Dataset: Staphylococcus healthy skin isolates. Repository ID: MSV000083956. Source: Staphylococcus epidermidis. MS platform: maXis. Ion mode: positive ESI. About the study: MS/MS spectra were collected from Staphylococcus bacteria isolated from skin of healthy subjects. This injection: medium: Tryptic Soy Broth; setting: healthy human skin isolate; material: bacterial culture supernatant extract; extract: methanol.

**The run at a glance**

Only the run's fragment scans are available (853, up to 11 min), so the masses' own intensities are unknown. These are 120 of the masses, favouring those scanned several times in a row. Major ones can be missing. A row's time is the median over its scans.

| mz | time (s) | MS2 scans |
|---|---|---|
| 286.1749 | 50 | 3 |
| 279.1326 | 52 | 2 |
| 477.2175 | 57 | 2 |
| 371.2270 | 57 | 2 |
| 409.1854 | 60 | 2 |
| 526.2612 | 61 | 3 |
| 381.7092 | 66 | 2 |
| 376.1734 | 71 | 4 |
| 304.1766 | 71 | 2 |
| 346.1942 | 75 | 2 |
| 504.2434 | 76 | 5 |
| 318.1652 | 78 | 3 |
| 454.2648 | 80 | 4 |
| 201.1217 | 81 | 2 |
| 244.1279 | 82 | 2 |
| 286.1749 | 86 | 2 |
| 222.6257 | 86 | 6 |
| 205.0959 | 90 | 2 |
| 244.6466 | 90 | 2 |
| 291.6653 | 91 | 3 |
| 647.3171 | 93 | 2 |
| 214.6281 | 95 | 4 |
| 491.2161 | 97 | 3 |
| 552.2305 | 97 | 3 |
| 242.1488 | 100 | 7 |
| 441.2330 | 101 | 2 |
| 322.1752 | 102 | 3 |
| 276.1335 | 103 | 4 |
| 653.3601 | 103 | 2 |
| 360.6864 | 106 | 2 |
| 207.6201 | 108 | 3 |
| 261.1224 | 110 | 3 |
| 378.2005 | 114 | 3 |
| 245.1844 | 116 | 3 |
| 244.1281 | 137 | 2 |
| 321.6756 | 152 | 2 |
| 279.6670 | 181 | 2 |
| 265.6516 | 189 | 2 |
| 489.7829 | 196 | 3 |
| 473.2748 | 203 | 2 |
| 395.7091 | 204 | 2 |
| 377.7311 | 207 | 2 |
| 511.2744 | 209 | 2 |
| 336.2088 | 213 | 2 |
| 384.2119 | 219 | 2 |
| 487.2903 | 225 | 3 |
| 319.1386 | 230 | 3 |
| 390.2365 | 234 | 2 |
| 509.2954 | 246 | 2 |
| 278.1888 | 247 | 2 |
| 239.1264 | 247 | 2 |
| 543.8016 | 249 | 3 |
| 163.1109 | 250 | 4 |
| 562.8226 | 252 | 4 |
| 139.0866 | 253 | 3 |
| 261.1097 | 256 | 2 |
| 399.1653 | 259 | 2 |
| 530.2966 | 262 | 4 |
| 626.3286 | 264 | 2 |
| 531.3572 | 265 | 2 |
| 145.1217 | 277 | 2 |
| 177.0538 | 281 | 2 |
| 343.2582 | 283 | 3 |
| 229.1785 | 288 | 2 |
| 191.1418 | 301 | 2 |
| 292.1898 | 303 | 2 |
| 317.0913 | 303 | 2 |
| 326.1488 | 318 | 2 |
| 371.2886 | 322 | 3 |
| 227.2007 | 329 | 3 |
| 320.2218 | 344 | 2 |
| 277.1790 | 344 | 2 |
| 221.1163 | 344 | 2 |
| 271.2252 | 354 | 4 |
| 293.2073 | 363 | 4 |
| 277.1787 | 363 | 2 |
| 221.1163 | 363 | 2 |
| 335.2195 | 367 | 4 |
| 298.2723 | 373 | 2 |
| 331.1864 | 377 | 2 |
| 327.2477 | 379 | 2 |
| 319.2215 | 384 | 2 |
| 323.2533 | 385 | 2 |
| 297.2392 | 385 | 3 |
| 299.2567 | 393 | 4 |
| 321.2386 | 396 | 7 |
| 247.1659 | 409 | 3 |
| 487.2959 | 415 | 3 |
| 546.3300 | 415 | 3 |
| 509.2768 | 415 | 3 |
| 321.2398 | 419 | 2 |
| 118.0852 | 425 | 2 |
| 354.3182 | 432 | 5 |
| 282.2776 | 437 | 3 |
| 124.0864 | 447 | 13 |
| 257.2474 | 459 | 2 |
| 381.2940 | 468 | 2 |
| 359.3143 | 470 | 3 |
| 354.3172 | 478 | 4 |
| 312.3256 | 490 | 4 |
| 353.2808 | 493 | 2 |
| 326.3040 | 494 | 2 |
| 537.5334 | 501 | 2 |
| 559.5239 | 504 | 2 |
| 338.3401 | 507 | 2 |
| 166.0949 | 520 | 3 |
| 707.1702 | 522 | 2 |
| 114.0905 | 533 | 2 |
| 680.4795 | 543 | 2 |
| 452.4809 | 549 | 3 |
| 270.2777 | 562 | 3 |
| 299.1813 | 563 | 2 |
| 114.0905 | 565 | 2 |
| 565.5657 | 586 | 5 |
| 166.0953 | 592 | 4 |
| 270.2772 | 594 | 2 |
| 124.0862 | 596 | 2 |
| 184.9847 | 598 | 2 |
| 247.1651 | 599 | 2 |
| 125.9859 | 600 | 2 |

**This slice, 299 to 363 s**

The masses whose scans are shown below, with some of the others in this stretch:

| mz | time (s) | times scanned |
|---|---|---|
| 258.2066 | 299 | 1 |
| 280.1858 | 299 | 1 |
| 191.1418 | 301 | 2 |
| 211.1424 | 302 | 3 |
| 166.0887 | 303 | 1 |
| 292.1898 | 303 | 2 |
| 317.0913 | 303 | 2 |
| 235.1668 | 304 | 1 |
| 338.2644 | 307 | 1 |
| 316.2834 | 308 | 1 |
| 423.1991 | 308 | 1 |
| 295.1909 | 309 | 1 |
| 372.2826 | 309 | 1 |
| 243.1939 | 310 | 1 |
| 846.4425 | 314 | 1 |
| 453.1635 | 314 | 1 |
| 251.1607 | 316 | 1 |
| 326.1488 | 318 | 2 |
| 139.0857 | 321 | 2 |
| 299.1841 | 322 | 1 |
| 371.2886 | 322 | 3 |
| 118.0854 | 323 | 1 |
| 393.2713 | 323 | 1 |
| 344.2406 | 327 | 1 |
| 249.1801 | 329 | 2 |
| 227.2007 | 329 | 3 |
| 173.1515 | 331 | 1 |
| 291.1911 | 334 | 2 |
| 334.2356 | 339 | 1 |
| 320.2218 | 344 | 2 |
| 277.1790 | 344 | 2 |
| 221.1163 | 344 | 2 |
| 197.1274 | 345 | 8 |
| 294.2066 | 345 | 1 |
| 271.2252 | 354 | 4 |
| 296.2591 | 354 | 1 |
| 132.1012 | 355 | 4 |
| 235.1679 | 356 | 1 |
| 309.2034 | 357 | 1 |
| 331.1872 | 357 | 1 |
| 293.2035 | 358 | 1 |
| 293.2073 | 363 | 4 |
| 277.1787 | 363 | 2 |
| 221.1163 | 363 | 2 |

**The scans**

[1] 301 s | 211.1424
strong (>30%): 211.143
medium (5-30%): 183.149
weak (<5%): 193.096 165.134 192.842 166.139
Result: Neutral losses: CO to 183.149. Best ion formula, uncertain: C11H19N2O2+.

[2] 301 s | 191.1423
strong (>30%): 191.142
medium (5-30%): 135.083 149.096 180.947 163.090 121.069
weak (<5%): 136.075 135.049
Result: Neutral losses: C3H6 to 149.096. The ion is C13H19O+. This scan alone may not settle the call.

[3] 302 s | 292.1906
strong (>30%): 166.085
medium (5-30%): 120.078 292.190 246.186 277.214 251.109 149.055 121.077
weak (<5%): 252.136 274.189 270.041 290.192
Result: Ion C17H26NO3+, likely [M+H]+ of C17H25NO3; structure open. This scan alone may not settle the call.
Possible structures for C17H25NO3 [M+H]+ (probability):
- Phe-C8:0, CCCCCCCC(=O)NC(Cc1ccccc1)C(=O)O (23%)
- CC(C)CCCCC(=O)NC(Cc1ccccc1)C(=O)O (in silico) (5%)
- CCC(C)CCCC(=O)NC(Cc1ccccc1)C(=O)O (in silico) (3%)
- other (69%)

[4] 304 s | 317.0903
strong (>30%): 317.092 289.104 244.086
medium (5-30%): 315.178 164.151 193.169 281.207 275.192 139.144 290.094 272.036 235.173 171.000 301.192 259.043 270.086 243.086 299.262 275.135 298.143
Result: Best ion formula, uncertain: C19H13N2O3+. This scan alone may not settle the call. Some main peaks are unassigned, so the spectrum may be mixed.

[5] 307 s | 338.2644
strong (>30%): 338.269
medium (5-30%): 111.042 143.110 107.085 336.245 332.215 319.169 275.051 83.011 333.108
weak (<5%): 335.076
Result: The ion is C18H37NNaO3+. Another ion of the same compound would help confirm this.

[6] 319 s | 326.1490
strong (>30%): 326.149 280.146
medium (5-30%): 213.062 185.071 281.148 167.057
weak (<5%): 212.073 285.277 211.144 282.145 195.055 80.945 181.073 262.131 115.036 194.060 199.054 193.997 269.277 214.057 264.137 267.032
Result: Neutral losses: CH2O2 to 280.146. Ion C18H20N3O3+, likely [M+H]+ of C18H19N3O3; structure open.

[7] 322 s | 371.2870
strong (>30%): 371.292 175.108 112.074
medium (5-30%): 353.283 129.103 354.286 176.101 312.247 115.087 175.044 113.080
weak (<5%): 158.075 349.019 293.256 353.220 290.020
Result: Best ion formula, uncertain: C20H39N2O4+. This scan alone may not settle the call.

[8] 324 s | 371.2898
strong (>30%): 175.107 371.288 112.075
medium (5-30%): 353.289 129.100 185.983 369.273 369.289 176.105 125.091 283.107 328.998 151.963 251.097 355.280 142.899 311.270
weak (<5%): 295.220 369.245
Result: Best ion formula, uncertain: C20H39N2O4+. This scan alone may not settle the call.

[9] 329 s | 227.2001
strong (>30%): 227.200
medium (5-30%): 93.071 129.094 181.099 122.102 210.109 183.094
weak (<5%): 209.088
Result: Best ion formula, uncertain: C14H27O2+.

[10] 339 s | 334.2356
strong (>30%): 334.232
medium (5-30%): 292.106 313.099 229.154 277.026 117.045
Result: The ion is C18H33NNaO3+. Another ion of the same compound would help confirm this.

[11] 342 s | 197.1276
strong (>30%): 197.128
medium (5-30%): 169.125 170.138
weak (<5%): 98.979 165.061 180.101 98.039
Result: Neutral losses: NH3 to 180.101. Best ion formula, uncertain: C10H17N2O2+. This scan alone may not settle the call.

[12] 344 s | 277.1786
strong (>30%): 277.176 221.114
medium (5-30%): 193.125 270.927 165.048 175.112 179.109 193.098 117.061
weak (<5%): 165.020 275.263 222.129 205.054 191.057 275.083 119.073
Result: Best ion formula, uncertain: C17H25O3+. This scan alone may not settle the call. Some main peaks are unassigned, so the spectrum may be mixed.

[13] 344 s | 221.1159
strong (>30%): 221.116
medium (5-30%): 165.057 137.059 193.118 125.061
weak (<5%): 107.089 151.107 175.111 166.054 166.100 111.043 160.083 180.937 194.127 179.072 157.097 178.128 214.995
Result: Neutral losses: CH2O2 to 175.111. The ion is C13H17O3+. This scan alone may not settle the call.

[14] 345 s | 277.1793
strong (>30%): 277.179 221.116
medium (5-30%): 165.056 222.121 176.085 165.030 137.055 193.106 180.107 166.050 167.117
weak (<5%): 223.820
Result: Neutral losses: C4H8 to 221.116. Best ion formula, uncertain: C17H25O3+. This scan alone may not settle the call.

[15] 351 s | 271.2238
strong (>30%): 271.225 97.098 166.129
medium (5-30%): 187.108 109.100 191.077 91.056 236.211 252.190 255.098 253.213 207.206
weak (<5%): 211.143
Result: Neutral losses: H2O to 253.213, CH2O2 + H2O to 207.206. Best ion formula, uncertain: C16H31O3+. This scan alone may not settle the call.

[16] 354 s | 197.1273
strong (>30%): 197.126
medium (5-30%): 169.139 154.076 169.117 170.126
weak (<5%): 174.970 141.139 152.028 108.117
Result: Best ion formula, uncertain: C10H17N2O2+. This scan alone may not settle the call.

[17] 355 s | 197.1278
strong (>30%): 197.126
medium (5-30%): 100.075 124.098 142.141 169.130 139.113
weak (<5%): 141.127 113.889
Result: Ion C10H17N2O2+, likely [M+H]+ of C10H16N2O2; structure open. This scan alone may not settle the call.

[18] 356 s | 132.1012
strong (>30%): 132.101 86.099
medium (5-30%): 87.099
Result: Best ion formula, uncertain: C6H14NO2+. This scan alone may not settle the call.

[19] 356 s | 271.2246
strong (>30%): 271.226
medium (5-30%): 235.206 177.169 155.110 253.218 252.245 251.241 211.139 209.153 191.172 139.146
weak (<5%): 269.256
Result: Best ion formula, uncertain: C16H31O3+. This scan alone may not settle the call.

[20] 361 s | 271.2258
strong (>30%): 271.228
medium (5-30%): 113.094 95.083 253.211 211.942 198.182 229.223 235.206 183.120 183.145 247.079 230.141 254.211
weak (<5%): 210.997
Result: Neutral losses: 2 H2O to 235.206. Best ion formula, uncertain: C16H31O3+. This scan alone may not settle the call.

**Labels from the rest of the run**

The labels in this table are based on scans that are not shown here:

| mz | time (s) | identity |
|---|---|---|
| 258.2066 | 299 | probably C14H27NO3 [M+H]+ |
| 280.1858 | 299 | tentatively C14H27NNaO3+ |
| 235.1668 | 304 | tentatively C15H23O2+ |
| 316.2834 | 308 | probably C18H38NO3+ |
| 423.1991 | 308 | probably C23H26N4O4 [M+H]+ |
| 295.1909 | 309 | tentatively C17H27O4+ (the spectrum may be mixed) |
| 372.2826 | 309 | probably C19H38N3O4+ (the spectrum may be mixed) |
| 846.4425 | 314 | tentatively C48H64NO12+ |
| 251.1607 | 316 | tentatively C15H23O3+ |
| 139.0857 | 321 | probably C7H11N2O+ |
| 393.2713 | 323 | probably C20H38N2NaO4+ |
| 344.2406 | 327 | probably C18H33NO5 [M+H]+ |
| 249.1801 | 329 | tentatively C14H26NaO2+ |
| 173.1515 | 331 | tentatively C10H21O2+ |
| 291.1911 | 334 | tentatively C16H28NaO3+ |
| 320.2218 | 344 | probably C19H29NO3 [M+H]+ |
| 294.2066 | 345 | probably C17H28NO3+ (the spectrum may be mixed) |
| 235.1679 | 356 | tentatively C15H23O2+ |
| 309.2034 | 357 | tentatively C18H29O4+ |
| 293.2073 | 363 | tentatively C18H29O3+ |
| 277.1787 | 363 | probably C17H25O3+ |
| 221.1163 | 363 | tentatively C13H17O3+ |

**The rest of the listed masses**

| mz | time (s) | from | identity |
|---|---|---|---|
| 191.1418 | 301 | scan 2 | probably C13H19O+ |
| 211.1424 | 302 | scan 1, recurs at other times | tentatively C11H19N2O2+ (perhaps background, or a peak's tail) |
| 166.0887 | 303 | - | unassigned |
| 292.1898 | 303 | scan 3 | probably C17H25NO3 [M+H]+ |
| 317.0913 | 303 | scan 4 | tentatively C19H13N2O3+ (the spectrum may be mixed) |
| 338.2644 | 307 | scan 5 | probably C18H37NNaO3+ |
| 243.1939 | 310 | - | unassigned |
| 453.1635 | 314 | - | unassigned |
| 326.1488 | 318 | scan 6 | probably C18H19N3O3 [M+H]+ |
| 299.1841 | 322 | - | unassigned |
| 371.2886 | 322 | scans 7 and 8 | tentatively C20H39N2O4+ |
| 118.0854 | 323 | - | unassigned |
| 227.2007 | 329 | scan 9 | tentatively C14H27O2+ |
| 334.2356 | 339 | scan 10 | probably C18H33NNaO3+ |
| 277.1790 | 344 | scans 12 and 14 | tentatively C17H25O3+ (the spectrum may be mixed) |
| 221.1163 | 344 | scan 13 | probably C13H17O3+ |
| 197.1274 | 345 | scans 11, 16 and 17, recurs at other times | probably C10H16N2O2 [M+H]+ (perhaps background, or a peak's tail) |
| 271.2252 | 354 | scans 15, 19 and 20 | tentatively C16H31O3+ |
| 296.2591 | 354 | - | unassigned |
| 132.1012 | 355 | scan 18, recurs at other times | tentatively C6H14NO2+ (perhaps background, or a peak's tail) |
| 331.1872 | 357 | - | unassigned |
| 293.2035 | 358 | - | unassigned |